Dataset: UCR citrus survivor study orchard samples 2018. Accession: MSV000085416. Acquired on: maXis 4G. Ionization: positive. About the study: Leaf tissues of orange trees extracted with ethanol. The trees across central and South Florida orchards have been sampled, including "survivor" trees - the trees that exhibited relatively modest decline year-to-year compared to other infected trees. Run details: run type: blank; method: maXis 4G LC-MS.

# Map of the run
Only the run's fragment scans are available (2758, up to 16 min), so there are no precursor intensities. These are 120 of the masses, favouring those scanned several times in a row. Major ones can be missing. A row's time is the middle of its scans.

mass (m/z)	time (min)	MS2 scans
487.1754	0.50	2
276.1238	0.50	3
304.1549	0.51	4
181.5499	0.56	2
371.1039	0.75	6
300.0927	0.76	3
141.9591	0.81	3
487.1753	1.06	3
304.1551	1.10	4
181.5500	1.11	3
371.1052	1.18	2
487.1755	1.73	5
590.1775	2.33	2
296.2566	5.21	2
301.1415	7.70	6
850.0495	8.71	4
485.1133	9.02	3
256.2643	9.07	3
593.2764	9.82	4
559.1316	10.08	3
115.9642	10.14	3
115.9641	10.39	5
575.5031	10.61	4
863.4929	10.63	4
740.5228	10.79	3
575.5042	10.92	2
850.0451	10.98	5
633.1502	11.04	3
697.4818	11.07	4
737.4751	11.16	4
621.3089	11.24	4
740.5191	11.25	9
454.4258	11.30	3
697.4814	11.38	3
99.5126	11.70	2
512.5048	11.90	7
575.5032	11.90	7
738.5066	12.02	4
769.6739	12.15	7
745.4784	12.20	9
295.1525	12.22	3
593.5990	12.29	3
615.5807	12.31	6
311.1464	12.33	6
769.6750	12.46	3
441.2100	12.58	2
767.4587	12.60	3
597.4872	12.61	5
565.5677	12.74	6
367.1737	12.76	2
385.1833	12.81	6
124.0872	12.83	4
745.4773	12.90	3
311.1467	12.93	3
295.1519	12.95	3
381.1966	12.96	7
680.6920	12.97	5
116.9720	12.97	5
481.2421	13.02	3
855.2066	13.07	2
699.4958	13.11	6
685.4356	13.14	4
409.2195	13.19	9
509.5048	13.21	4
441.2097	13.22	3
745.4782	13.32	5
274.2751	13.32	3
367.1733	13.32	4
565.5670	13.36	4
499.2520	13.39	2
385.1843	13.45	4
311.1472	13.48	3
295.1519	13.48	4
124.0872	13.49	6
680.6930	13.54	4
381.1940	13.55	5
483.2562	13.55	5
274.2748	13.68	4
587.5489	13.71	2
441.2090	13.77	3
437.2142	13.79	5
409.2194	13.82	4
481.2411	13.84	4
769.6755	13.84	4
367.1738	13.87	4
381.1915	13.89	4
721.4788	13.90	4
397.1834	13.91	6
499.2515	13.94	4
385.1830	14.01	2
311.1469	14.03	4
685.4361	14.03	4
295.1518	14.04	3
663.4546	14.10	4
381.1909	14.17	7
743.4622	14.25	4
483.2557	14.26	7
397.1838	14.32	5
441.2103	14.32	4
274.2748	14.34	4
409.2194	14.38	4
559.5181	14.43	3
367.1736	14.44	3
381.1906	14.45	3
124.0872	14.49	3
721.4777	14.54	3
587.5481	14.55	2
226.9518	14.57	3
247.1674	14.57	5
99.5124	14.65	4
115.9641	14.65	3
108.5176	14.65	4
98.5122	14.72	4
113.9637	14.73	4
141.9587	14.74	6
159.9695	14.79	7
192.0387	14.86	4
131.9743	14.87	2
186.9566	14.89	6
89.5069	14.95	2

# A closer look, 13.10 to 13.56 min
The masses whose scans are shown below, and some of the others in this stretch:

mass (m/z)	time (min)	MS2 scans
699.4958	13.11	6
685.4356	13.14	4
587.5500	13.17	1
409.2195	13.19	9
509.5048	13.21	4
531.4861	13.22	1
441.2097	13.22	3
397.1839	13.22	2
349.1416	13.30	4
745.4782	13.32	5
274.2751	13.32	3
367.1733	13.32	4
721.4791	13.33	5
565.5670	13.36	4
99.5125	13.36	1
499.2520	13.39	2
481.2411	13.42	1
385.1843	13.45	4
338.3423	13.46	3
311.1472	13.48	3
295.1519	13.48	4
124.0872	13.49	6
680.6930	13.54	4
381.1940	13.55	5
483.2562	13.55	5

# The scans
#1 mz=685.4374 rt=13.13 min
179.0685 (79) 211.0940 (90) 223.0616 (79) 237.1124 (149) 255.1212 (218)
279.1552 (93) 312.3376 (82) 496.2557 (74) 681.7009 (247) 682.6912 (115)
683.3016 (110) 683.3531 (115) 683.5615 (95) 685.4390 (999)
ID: The ion is C42H63NaO4P+. Another ion of the same compound would help confirm this.

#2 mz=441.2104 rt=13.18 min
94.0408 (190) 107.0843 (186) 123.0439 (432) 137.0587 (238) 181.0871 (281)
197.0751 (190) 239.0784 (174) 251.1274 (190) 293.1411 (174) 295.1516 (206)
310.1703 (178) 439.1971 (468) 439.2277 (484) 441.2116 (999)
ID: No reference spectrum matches. No formula scored well. Mass differences fit C6H10O4 to 295.1516.

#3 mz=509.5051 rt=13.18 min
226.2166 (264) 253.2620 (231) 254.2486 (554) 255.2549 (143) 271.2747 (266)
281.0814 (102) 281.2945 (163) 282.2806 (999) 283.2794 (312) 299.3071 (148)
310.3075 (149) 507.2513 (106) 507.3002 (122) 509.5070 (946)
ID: The ion is C32H65N2O2+. A better scan would help confirm this.

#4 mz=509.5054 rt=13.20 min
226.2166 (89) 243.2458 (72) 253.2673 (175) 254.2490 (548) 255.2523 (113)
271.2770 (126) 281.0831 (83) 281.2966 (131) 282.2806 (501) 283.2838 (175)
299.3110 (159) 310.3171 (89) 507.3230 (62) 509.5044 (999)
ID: The ion is C32H65N2O2+. A better scan would help confirm this.

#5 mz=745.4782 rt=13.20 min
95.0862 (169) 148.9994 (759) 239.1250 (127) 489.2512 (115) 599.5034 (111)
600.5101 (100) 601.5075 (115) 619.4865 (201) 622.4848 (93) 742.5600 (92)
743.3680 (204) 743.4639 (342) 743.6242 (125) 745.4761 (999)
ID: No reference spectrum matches. No formula scored well. By mass alone: 95.0862 C7H11+.

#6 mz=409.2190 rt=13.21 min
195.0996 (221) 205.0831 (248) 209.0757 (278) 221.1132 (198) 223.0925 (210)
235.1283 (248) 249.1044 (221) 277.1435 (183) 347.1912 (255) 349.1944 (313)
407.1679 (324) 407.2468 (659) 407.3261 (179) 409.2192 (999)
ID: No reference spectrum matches. No formula scored well.

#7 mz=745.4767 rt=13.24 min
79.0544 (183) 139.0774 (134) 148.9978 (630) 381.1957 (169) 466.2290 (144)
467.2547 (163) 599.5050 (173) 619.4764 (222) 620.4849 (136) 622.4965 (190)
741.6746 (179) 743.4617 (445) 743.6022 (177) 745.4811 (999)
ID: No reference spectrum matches. No formula scored well. By mass alone: 79.0544 C6H7+.

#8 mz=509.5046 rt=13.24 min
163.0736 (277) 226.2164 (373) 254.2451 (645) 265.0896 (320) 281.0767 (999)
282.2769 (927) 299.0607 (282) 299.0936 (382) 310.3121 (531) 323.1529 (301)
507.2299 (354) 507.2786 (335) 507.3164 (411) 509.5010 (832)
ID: Ion formula probably C32H65N2O2+. A better scan would help confirm this. Some main peaks are unassigned, so the spectrum may be mixed.

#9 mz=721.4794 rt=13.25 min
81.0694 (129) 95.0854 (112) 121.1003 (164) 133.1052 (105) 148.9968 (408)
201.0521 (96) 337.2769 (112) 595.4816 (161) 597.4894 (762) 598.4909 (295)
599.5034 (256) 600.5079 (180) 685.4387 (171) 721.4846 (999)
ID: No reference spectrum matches. No formula scored well. By mass alone: 121.1003 C9H13+, 95.0854 C7H11+, 81.0694 C6H9+.

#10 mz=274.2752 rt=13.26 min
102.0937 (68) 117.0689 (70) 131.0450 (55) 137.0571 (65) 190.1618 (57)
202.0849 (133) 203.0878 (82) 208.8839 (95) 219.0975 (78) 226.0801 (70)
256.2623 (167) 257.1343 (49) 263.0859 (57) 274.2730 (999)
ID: Ion formula probably C16H36NO2+. A better scan would help confirm this.

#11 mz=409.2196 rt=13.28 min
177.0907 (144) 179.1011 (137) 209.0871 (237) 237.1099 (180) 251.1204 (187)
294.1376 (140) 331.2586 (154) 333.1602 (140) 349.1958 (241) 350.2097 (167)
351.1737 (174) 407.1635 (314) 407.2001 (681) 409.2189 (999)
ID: Ion formula probably C20H34NaO7+.

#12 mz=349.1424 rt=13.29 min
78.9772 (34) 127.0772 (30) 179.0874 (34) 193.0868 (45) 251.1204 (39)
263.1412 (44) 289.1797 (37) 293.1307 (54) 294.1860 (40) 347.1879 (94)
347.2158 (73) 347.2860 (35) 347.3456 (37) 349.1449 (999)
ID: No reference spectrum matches. No formula scored well. Mass differences fit C3H2O3 to 263.1412.

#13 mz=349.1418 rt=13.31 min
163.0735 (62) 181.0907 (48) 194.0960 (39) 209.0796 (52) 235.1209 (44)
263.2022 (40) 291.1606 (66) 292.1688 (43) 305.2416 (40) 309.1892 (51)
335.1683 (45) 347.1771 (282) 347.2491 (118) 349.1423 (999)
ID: Ion formula probably C20H22NaO4+. A better scan would help confirm this.

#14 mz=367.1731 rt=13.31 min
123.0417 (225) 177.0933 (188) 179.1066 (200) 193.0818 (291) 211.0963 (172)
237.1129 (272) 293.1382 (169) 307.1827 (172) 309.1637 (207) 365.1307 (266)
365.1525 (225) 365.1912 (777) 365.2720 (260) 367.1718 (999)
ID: Ion formula probably C17H28NaO7+. The call may need more than this one scan.

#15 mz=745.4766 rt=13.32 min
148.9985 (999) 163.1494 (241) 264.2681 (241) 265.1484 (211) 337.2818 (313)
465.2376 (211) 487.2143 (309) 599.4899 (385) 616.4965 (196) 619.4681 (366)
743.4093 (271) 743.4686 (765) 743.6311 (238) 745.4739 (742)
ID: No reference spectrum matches. No formula scored well.

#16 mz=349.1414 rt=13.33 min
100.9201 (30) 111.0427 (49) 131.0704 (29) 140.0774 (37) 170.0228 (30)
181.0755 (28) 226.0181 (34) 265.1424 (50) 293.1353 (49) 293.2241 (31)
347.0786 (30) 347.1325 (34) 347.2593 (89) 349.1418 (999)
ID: Ion formula probably C20H22NaO4+. A better scan would help confirm this.

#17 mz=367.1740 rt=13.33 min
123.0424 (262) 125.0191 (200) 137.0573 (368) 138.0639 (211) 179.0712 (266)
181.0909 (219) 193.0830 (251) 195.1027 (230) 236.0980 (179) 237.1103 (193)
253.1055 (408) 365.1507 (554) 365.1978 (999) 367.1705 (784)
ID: Ion formula probably C17H28NaO7+. The call may need more than this one scan.

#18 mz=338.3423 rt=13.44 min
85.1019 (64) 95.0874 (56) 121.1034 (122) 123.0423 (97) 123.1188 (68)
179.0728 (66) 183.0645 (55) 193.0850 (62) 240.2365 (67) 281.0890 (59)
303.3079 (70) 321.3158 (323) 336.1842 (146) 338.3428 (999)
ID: Ion formula probably C22H44NO+.

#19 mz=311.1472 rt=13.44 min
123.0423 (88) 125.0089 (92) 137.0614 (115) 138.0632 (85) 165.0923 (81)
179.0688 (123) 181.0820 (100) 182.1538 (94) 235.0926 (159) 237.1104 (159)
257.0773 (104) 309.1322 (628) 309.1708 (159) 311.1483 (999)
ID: Ion formula probably C14H24NaO6+. A better scan would help confirm this.

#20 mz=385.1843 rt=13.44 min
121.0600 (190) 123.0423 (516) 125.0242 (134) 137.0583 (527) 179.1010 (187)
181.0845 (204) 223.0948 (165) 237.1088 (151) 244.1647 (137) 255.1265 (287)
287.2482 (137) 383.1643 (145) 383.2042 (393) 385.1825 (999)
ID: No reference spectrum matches. No formula scored well. Mass differences fit C2H8NO4P to 244.1647.

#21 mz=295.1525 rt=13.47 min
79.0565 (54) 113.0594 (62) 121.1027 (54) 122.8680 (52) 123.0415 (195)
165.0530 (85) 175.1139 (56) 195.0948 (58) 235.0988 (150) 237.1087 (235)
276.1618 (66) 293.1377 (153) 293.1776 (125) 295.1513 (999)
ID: Ion formula probably C14H24NaO5+. A better scan would help confirm this.

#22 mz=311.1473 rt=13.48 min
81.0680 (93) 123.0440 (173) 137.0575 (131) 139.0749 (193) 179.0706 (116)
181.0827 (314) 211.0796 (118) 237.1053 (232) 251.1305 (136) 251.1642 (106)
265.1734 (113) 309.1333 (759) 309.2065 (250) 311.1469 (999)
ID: Ion formula probably C14H24NaO6+. A better scan would help confirm this.

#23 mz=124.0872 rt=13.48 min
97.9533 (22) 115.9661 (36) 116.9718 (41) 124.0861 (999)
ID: Ion formula probably C6H10N3+. A better scan would help confirm this.

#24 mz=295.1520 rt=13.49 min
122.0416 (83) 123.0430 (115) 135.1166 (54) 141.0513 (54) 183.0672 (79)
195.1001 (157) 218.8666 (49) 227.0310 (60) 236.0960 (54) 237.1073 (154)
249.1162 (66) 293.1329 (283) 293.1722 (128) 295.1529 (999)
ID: Ion formula probably C14H24NaO5+. A better scan would help confirm this.

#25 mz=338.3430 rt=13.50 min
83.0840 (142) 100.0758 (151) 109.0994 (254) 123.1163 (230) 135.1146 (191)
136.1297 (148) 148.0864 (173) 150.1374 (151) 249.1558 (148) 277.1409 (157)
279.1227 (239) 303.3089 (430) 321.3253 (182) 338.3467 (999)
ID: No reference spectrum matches. No formula scored well. By mass alone: 123.1163 C9H15+, 100.0758 C5H10NO+.

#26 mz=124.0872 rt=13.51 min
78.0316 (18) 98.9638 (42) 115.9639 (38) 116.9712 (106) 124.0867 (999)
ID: Ion formula probably C6H10N3+. A better scan would help confirm this.

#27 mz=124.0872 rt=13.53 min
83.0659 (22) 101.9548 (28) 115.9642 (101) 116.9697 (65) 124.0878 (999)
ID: Ion formula probably C6H10N3+. A better scan would help confirm this.

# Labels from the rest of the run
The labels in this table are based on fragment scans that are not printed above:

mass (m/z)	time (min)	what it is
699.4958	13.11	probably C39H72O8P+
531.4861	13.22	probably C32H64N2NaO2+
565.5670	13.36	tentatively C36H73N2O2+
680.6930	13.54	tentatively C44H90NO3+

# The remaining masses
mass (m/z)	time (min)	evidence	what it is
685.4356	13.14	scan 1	probably C42H63NaO4P+
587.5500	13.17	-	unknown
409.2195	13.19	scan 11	tentatively C20H34NaO7+
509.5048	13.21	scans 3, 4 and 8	probably C32H65N2O2+
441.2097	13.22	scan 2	unknown
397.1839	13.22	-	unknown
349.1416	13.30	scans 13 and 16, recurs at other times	tentatively C20H22NaO4+ (perhaps background, or a peak's tail)
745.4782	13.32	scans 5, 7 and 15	unknown
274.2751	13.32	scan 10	tentatively C16H36NO2+
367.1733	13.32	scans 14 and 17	tentatively C17H28NaO7+
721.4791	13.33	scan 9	unknown
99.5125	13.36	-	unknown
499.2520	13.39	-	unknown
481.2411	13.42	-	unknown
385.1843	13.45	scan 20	unknown
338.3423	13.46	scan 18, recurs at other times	tentatively C22H44NO+ (perhaps background, or a peak's tail)
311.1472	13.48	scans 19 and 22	tentatively C14H24NaO6+
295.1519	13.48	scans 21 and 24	tentatively C14H24NaO5+
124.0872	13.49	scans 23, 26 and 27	tentatively C6H10N3+
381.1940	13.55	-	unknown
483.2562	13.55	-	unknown